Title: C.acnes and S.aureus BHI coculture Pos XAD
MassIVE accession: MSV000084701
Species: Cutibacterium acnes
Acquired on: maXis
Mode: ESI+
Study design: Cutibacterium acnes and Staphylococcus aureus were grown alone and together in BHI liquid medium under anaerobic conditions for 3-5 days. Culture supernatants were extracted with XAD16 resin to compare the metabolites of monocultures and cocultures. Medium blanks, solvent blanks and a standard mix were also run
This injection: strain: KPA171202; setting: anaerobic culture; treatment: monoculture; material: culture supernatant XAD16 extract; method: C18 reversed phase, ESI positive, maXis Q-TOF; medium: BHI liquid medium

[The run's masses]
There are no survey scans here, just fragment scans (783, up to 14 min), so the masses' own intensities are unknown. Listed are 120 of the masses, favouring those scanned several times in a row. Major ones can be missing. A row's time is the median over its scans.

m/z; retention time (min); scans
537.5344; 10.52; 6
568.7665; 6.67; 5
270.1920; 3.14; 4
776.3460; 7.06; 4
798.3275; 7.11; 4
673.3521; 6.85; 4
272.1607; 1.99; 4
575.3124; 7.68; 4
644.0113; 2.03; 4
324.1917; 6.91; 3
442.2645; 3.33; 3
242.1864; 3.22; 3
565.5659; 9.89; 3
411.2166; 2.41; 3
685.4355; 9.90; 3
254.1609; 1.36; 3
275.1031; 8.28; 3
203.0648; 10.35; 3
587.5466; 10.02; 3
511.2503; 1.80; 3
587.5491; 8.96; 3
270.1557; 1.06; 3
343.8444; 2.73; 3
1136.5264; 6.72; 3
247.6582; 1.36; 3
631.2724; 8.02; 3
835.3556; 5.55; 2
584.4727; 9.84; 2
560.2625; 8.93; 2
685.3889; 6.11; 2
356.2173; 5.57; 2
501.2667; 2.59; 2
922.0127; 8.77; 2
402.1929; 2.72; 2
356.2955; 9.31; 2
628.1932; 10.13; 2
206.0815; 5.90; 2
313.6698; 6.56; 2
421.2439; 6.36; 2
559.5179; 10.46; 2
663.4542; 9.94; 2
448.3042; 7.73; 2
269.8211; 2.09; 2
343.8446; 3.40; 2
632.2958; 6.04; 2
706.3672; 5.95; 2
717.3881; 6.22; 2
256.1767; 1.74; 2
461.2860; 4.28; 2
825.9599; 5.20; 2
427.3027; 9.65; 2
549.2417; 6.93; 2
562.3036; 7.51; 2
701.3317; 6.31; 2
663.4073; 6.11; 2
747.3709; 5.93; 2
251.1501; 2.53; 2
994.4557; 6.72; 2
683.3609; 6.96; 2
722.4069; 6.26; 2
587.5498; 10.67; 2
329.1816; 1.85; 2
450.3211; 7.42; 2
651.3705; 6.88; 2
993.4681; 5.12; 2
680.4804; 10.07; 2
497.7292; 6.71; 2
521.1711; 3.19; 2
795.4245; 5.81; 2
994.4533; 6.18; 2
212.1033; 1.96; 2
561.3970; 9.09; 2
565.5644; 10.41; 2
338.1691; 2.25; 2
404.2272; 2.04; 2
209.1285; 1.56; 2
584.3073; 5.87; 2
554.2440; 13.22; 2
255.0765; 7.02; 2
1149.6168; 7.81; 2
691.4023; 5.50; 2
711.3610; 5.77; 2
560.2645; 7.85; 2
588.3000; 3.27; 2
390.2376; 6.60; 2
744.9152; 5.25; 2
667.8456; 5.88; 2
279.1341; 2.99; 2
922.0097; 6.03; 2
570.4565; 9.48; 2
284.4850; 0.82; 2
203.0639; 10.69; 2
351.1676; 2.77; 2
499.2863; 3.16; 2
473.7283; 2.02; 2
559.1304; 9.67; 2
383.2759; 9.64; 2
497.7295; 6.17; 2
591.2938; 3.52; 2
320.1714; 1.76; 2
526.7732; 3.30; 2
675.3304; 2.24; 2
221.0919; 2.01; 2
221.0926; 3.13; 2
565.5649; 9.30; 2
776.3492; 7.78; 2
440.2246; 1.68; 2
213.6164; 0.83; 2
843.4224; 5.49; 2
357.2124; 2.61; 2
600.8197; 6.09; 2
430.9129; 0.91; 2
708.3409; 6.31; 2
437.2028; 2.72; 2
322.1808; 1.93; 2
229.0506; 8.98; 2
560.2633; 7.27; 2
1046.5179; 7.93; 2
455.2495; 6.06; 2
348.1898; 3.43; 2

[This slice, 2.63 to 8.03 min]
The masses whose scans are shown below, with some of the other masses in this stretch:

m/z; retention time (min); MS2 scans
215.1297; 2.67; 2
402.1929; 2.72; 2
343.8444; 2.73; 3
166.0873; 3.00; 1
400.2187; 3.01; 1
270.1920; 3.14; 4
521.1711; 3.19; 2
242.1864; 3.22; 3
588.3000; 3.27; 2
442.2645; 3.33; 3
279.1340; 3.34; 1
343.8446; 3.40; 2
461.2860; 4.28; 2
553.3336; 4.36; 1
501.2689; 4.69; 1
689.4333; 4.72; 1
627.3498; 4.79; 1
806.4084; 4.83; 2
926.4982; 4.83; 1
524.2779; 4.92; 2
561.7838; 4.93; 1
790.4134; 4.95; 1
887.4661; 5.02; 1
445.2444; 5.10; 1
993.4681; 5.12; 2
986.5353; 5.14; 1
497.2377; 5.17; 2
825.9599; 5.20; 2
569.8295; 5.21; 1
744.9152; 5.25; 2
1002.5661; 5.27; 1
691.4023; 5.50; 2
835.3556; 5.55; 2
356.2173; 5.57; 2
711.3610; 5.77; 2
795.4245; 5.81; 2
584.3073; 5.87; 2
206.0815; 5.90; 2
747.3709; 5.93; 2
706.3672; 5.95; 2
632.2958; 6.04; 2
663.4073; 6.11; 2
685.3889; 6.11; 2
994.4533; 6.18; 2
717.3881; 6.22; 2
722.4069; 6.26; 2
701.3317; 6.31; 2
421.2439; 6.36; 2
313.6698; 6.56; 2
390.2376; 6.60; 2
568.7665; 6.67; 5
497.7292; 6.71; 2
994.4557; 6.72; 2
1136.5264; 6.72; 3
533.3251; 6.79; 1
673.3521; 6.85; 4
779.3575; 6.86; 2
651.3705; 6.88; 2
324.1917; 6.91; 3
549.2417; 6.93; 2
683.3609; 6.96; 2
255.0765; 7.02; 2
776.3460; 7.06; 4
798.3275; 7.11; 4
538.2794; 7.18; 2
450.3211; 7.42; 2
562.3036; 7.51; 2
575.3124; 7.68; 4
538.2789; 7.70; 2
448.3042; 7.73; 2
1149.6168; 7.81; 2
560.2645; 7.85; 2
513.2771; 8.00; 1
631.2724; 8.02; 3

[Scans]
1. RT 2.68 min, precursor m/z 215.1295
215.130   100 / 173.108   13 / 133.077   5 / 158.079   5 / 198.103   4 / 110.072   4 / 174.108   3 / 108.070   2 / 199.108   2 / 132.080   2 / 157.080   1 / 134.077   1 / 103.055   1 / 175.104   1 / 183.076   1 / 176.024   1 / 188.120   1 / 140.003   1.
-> Ion C12H15N4+, likely [M+H]+ of C12H14N4; structure open. Confidence 0.93.
Peaks:
  103.055 = C8H7+ (loss of C4H8N4)
  110.072 = C5H8N3+ (loss of C7H7N)
  132.080 = C9H10N+ (loss of C3H5N3)
  133.077 = C8H9N2+ (loss of C4H6N2)
  173.108 = C11H13N2+ (loss of CH2N2)
  188.120 = C11H14N3+ (loss of HCN)
  198.103 = C12H12N3+ (loss of NH3)
  215.130 = C12H15N4+ (precursor)

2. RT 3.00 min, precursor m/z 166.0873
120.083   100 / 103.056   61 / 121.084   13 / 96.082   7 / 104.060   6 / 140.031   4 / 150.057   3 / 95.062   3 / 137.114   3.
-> Ion formula probably C9H12NO2+. A better scan would help confirm this.

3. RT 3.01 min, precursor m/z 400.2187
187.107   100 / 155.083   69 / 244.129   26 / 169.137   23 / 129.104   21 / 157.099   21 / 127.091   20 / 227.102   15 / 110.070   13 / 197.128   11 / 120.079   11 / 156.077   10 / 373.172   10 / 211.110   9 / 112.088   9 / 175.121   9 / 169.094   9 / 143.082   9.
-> Ion C17H30N5O6+, likely [M+H]+ of C17H29N5O6; structure open.

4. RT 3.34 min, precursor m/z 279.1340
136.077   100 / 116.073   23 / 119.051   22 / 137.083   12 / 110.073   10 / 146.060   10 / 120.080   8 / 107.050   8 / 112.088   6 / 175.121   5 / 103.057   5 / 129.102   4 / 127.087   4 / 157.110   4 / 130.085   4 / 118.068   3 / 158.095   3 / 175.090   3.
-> Ion C14H19N2O4+, likely [M+H]+ of C14H18N2O4; structure open. Confidence 0.93.
Peaks:
  107.050 = C7H7O+ (loss of C7H12N2O3)
  120.080 = C8H10N+ (loss of C6H9NO4)
  127.087 = C6H11N2O+ (loss of C8H8O3)
  129.102 = C6H13N2O+ (loss of C8H6O3)
  136.077 = C8H10NO+ (loss of C6H9NO3)
  146.060 = C9H8NO+ (loss of C5H11NO3)

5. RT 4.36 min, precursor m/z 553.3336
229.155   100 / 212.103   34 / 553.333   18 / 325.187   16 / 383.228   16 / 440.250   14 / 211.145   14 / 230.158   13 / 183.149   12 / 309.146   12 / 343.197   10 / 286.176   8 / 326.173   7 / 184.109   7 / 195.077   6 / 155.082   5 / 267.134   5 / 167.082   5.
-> Ion C26H45N6O7+, likely [M+H]+ of C26H44N6O7; structure open. Confidence 0.99.
Peaks:
  155.082 = C7H11N2O2+
  167.082 = C8H11N2O2+
  183.149 = C10H19N2O+
  184.109 = C8H14N3O2+
  195.077 = C9H11N2O3+
  211.145 = C11H19N2O2+
  212.103 = C9H14N3O3+
  229.155 = C11H21N2O3+
  286.176 = C13H24N3O4+
  309.146 = C15H21N2O5+
  325.187 = C15H25N4O4+
  326.173 = C15H24N3O5+
  440.250 = C20H34N5O6+ (loss of C6H11NO)
  553.333 = C26H45N6O7+ (precursor)

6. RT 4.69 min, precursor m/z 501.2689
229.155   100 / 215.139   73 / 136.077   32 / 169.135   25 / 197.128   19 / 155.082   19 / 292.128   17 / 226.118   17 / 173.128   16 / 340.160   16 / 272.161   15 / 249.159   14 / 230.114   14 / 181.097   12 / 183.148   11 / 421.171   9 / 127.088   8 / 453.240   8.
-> Ion formula probably C21H37N6O8+. The call may need more than this one scan. Confidence 0.57.
Peaks:
  136.077 = C8H10NO+
  155.082 = C7H11N2O2+
  169.135 = C9H17N2O+
  173.128 = C8H17N2O2+
  181.097 = C9H13N2O2+
  183.148 = C10H19N2O+
  197.128 = C10H17N2O2+
  215.139 = C10H19N2O3+
  226.118 = C10H16N3O3+
  229.155 = C11H21N2O3+
  230.114 = C9H16N3O4+
  272.161 = C12H22N3O4+
  340.160 = C14H22N5O5+ (loss of C7H15NO3)

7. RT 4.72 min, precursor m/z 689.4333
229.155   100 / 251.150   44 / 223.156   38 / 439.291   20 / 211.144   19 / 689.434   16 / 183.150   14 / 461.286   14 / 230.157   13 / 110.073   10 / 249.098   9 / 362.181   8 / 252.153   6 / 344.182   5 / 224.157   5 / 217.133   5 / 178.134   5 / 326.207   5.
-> [M+H]+ of C34H56N8O7; a weak lead is CC(C)CC(NC(=O)C1CCCN1C(=O)C(CC(C)C)NC(=O)C1CCCN1C(=O)C(CC(C)C)NC(=O)C(N)Cc1cnc[nH]1)C(=O)O or something close to it. Confidence 0.51.
Peaks:
  178.134 = C10H16N3+
  183.150 = C10H19N2O+
  211.144 = C11H19N2O2+
  229.155 = C11H21N2O3+
  689.434 = C34H57N8O7+ (precursor)
Structure candidates for C34H56N8O7 [M+H]+, most likely first:
  CC(C)CC(NC(=O)C1CCCN1C(=O)C(CC(C)C)NC(=O)C1CCCN1C(=O)C(CC(C)C)NC(=O)C(N)Cc1cnc[nH]1)C(=O)O, p=0.31
  CC(C)CC(N)C(=O)NC(Cc1cnc[nH]1)C(=O)NC(CC(C)C)C(=O)N1CCCC1C(=O)NC(CC(C)C)C(=O)N1CCCC1C(=O)O, p=0.04
  not listed, p=0.65

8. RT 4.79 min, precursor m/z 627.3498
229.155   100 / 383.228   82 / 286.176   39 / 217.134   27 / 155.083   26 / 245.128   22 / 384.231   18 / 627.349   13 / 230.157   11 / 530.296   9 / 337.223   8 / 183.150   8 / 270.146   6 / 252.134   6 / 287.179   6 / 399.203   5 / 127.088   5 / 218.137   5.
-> [M+H]+ of C32H46N6O7; probably Isoleucine, L-prolyl-phenylalanyl-prolylglycyl-prolyl-, CCC(C)C(NC(=O)C1CCCN1C(=O)CNC(=O)C1CCCN1C(=O)C(Cc1ccccc1)NC(=O)C1CCCN1)C(=O)O or a near isomer. Confidence 0.70.
Peaks:
  127.088 = C6H11N2O+
  155.083 = C7H11N2O2+
  183.150 = C10H19N2O+
  217.134 = C13H17N2O+
  229.155 = C11H21N2O3+
  245.128 = C14H17N2O2+
  252.134 = C12H18N3O3+
  270.146 = C12H20N3O4+
  286.176 = C13H24N3O4+
  399.203 = C21H27N4O4+
  530.296 = C27H40N5O6+ (loss of C5H7NO)
  627.349 = C32H47N6O7+ (precursor)

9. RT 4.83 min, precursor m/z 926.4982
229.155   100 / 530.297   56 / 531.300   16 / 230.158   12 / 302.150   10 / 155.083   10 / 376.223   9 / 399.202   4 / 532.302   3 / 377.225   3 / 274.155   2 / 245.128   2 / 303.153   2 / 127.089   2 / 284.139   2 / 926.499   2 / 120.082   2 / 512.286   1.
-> Ion C45H68N9O12+, likely [M+H]+ of C45H67N9O12; structure open. Confidence 0.85.
Peaks:
  155.083 = C7H11N2O2+
  229.155 = C11H21N2O3+
  926.499 = C45H68N9O12+ (precursor)

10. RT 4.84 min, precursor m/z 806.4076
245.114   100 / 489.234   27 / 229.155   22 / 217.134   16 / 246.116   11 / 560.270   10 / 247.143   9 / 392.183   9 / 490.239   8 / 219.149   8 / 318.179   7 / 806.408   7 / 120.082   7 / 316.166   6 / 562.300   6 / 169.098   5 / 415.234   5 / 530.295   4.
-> [M+H]+ of C41H55N7O10; a weak lead is CC(NC(=O)C(NC(=O)C(N)Cc1ccccc1)C(C)C)C(=O)N1CCCC1C(=O)NC(Cc1ccccc1)C(=O)N1CCCC1C(=O)NC(CCC(=O)O)C(=O)O or something close to it. Confidence 0.60.
Peaks:
  120.082 = C8H10N+
  169.098 = C8H13N2O2+
  217.134 = C13H17N2O+
  219.149 = C13H19N2O+
  229.155 = C11H21N2O3+
  247.143 = C14H19N2O2+
  316.166 = C17H22N3O3+
  806.408 = C41H56N7O10+ (precursor)

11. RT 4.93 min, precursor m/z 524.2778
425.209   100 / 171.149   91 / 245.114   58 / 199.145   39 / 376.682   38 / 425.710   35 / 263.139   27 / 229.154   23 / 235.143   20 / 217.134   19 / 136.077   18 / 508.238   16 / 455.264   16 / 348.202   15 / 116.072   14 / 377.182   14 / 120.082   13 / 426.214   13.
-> By mass alone: 136.077 C8H10NO+, 120.082 C8H10N+, 116.072 C5H10NO2+.

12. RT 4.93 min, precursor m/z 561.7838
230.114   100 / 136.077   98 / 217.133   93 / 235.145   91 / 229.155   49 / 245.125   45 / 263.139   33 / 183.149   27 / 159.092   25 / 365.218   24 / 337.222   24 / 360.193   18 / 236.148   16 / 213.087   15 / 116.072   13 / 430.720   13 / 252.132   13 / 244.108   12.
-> By mass alone: 136.077 C8H10NO+, 116.072 C5H10NO2+.

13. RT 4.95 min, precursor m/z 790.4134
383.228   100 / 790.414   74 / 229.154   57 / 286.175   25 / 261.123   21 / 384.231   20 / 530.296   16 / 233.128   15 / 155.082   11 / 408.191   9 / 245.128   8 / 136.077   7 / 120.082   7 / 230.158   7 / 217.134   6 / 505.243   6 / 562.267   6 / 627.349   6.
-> [M+H]+ of C41H55N7O9; probably CCC(C)C(NC(=O)C1CCCN1C(=O)CNC(=O)C1CCCN1C(=O)C(Cc1ccccc1)NC(=O)C1CCCN1C(=O)C(N)Cc1ccc(O)cc1)C(=O)O or a near isomer. Confidence 0.72.
Peaks:
  136.077 = C8H10NO+
  155.082 = C7H11N2O2+
  217.134 = C13H17N2O+
  229.154 = C11H21N2O3+
  233.128 = C13H17N2O2+
  245.128 = C14H17N2O2+
  261.123 = C14H17N2O3+
  790.414 = C41H56N7O9+ (precursor)

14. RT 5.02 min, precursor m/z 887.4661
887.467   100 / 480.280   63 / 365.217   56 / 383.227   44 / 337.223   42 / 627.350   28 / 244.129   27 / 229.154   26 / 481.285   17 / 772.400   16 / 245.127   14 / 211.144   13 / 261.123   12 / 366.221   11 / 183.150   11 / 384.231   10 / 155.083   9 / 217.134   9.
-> Ion C46H63N8O10+, likely [M+H]+ of C46H62N8O10; structure open. Confidence 0.75.
Peaks:
  155.083 = C7H11N2O2+
  183.150 = C10H19N2O+
  211.144 = C11H19N2O2+
  217.134 = C13H17N2O+
  229.154 = C11H21N2O3+
  261.123 = C14H17N2O3+
  772.400 = C41H54N7O8+ (loss of C5H9NO2)
  887.467 = C46H63N8O10+ (precursor)

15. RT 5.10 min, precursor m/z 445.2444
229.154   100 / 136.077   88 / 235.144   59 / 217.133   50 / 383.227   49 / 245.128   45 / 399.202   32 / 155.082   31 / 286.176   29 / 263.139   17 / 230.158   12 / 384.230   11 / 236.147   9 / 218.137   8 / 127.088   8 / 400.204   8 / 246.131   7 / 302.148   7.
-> Precursor loses C2H6O to 399.202. By mass alone: 136.077 C8H10NO+. Formula candidates: C23H33N4O5+, score 0.13.

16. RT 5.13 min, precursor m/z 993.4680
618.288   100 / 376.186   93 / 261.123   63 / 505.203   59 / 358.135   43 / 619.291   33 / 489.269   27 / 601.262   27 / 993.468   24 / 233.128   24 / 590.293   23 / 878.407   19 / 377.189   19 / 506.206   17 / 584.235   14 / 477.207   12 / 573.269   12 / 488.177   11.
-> Ion C47H65N10O14+, likely [M+H]+ of C47H64N10O14; structure open. Confidence 0.82.
Peaks:
  233.128 = C13H17N2O2+
  261.123 = C14H17N2O3+
  993.468 = C47H65N10O14+ (precursor)

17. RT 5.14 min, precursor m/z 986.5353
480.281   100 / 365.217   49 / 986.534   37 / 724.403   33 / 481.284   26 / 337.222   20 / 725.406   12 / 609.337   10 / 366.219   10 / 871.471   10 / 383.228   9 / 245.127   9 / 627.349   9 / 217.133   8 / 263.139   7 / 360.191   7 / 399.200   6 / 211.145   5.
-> [M+H]+ of C51H71N9O11; a weak lead is CCC(C)C(NC(=O)C1CCCN1C(=O)CNC(=O)C1CCCN1C(=O)C(Cc1ccccc1)NC(=O)C1CCCN1C(=O)C(Cc1ccc(O)cc1)NC(=O)C(N)C(C)C)C(=O)N1CCCC1C(=O)O or something close to it. Confidence 0.53.
Peaks:
  211.145 = C11H19N2O2+
  217.133 = C13H17N2O+
  986.534 = C51H72N9O11+ (precursor)

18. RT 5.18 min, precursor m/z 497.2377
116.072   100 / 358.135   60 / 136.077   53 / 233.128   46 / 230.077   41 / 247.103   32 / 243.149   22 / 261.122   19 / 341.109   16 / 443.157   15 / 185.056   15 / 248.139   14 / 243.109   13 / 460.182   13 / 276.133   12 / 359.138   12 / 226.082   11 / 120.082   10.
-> By mass alone: 136.077 C8H10NO+, 120.082 C8H10N+.

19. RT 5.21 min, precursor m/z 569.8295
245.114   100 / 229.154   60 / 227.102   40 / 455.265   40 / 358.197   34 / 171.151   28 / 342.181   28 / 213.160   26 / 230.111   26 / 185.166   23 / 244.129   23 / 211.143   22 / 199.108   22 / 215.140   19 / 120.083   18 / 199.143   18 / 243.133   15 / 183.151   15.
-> By mass alone: 171.151 C9H19N2O+.

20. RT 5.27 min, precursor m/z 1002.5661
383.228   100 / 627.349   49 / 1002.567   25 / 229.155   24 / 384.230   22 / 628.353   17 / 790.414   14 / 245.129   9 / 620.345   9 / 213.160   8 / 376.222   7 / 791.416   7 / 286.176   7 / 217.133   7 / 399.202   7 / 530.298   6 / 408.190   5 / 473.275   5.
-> Ion C52H76N9O11+, likely [M+H]+ of C52H75N9O11; structure open. Confidence 0.88.
Peaks:
  213.160 = C11H21N2O2+
  217.133 = C13H17N2O+
  229.155 = C11H21N2O3+
  245.129 = C14H17N2O2+
  1002.567 = C52H76N9O11+ (precursor)

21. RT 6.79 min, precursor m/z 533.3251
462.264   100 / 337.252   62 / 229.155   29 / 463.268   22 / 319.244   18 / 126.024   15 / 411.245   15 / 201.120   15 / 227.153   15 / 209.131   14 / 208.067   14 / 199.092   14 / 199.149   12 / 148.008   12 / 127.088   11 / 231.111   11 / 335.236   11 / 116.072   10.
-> [M+NH4]+ of C26H45NO7S: Taurocholic acid, CC(CCC(=O)NCCS(=O)(=O)O)C1CCC2C3C(O)CC4CC(O)CCC4(C)C3CC(O)C12C, or an isomer much like it. Confidence 0.93.
Peaks:
  116.072 = C5H10NO2+
  148.008 = C4H6NO3S+
  199.149 = C15H19+
  209.131 = C8H21N2O2S+
  227.153 = C15H19N2+
  229.155 = C11H21N2O3+
Structure candidates for C26H45NO7S [M+NH4]+, most likely first:
  Taurocholic acid, CC(CCC(=O)NCCS(=O)(=O)O)C1CCC2C3C(O)CC4CC(O)CCC4(C)C3CC(O)C12C, p=0.46
  CC(CCC(=O)NCCS(=O)(=O)O)C1CCC2C3(O)CCC4CC(O)CCC4(C)C3CC(O)C12C, p=0.22
  CC1CC(O)CC2CC(O)C3C(CC(O)C4(C)C(C(C)CCC(=O)NCCS(=O)(=O)O)CCC34)C12, p=0.05
  not listed, p=0.27

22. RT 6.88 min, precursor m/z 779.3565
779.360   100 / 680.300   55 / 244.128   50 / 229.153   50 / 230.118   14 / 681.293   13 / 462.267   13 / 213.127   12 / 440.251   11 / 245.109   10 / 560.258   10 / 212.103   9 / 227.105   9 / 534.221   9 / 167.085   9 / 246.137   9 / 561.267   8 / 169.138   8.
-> Ion formula probably C37H52N6NaO11+. Another ion of the same compound would help confirm this. Confidence 0.76.
Peaks:
  167.085 = C13H11+
  212.103 = C9H14N3O3+
  213.127 = C15H17O+
  230.118 = C14H16NO2+
  779.360 = C37H52N6NaO11+ (precursor)

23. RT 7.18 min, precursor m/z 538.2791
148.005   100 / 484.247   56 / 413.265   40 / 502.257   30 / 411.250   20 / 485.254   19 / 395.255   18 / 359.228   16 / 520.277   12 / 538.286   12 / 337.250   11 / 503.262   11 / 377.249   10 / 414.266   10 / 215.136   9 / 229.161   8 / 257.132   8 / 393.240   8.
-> Level 3: C26H45NO7S | [M+Na]+ | Taurocholic acid or isomer | CC(CCC(=O)NCCS(=O)(=O)O)C1CCC2C3C(O)CC4CC(O)CCC4(C)C3CC(O)C12C.
Peaks:
  148.005 = C2H7NNaO3S+
  413.265 = C24H38NaO4+ (loss of C2H7NO3S)
  538.286 = C26H45NNaO7S+ (precursor)

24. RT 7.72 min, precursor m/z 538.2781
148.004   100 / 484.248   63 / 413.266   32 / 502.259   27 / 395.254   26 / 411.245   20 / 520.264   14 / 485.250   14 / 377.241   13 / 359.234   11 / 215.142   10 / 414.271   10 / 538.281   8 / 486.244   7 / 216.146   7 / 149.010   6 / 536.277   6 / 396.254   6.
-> Tentative: Taurocholic acid (C26H45NO7S, [M+Na]+), CC(CCC(=O)NCCS(=O)(=O)O)C1CCC2C3C(O)CC4CC(O)CCC4(C)C3CC(O)C12C, or a close isomer.
Peaks:
  413.266 = C24H38NaO4+ (loss of C2H7NO3S)

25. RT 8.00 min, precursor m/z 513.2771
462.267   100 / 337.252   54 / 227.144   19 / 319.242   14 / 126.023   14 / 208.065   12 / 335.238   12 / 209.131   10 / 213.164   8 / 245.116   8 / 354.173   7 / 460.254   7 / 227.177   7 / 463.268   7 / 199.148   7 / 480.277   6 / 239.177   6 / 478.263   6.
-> Formula candidates: C29H41N2O4S+, score 0.09.

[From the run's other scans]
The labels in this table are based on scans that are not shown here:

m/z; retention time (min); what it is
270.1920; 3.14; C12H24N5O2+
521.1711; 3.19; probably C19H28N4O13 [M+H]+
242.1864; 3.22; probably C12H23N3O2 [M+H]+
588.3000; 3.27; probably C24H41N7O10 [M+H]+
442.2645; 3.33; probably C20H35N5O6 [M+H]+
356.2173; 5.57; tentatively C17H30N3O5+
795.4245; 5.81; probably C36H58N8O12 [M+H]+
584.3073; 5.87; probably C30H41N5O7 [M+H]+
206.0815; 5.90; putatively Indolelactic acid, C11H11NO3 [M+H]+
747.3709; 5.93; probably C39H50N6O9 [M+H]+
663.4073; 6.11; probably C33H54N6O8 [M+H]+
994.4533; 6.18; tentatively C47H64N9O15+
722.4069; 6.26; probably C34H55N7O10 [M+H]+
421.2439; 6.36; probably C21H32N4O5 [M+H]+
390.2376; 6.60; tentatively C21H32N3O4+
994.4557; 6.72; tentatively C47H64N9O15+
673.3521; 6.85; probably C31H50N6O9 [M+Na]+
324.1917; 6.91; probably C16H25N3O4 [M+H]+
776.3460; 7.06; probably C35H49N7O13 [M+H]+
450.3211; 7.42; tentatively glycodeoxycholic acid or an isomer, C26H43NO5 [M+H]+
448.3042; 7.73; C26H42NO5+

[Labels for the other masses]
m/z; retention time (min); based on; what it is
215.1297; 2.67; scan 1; probably C12H14N4 [M+H]+
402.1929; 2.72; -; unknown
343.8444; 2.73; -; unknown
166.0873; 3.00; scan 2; tentatively C9H12NO2+
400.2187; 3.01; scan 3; probably C17H29N5O6 [M+H]+
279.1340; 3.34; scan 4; probably C14H18N2O4 [M+H]+
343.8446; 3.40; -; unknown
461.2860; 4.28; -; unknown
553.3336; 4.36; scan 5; probably C26H44N6O7 [M+H]+
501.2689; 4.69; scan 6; tentatively C21H37N6O8+
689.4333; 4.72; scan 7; tentatively CC(C)CC(NC(=O)C1CCCN1C(=O)C(CC(C)C)NC(=O)C1CCCN1C(=O)C(CC(C)C)NC(=O)C(N)Cc1cnc[nH]1)C(=O)O or an isomer, C34H56N8O7 [M+H]+
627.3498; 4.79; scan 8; likely Isoleucine, L-prolyl-phenylalanyl-prolylglycyl-prolyl- or an isomer, C32H46N6O7 [M+H]+
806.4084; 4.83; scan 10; tentatively CC(NC(=O)C(NC(=O)C(N)Cc1ccccc1)C(C)C)C(=O)N1CCCC1C(=O)NC(Cc1ccccc1)C(=O)N1CCCC1C(=O)NC(CCC(=O)O)C(=O)O or an isomer, C41H55N7O10 [M+H]+
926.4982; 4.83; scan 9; probably C45H67N9O12 [M+H]+
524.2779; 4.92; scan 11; unknown
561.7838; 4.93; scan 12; unknown
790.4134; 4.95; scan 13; likely CCC(C)C(NC(=O)C1CCCN1C(=O)CNC(=O)C1CCCN1C(=O)C(Cc1ccccc1)NC(=O)C1CCCN1C(=O)C(N)Cc1ccc(O)cc1)C(=O)O or an isomer, C41H55N7O9 [M+H]+
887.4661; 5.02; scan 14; probably C46H62N8O10 [M+H]+
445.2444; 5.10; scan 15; unknown
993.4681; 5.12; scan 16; probably C47H64N10O14 [M+H]+
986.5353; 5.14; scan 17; tentatively CCC(C)C(NC(=O)C1CCCN1C(=O)CNC(=O)C1CCCN1C(=O)C(Cc1ccccc1)NC(=O)C1CCCN1C(=O)C(Cc1ccc(O)cc1)NC(=O)C(N)C(C)C)C(=O)N1CCCC1C(=O)O or an isomer, C51H71N9O11 [M+H]+
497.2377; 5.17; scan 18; unknown
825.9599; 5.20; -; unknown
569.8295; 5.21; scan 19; unknown
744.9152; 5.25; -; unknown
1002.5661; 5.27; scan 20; probably C52H75N9O11 [M+H]+
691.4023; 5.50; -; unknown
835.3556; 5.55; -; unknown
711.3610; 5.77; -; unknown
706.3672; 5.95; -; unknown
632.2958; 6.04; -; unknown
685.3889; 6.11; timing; probably [M+Na]+ of the molecule that gives 663.4073 (C33H54N6O8)
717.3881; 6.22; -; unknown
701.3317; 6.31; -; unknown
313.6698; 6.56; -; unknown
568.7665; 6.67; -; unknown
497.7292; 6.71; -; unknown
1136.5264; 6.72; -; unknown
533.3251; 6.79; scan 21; Taurocholic acid or an isomer, C26H45NO7S [M+NH4]+
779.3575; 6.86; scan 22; tentatively C37H52N6NaO11+
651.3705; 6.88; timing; probably [M+H]+ of the molecule that gives 673.3521 (C31H50N6O9)
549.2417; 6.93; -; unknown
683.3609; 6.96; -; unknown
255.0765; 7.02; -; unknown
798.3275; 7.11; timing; probably [M+Na]+ of the molecule that gives 776.3460 (C35H49N7O13)
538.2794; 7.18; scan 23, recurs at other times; tentatively Taurocholic acid or an isomer, C26H45NO7S [M+Na]+ (perhaps background, or a peak's tail)
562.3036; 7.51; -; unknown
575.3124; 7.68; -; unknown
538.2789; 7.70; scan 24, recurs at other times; tentatively Taurocholic acid or an isomer, C26H45NO7S [M+Na]+ (perhaps background, or a peak's tail)
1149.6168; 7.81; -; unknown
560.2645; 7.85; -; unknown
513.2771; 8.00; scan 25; unknown
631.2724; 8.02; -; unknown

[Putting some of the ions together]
- At 6.11 min, 2 masses probably come from one molecule, C33H54N6O8: 663.4073 [M+H]+ and 685.3889 [M+Na]+.
- At 6.85 min, 2 masses probably come from one molecule, C31H50N6O9: 673.3521 [M+Na]+ and 651.3705 [M+H]+.
- At 7.06 min, 2 masses probably come from one molecule, C35H49N7O13: 776.3460 [M+H]+ and 798.3275 [M+Na]+.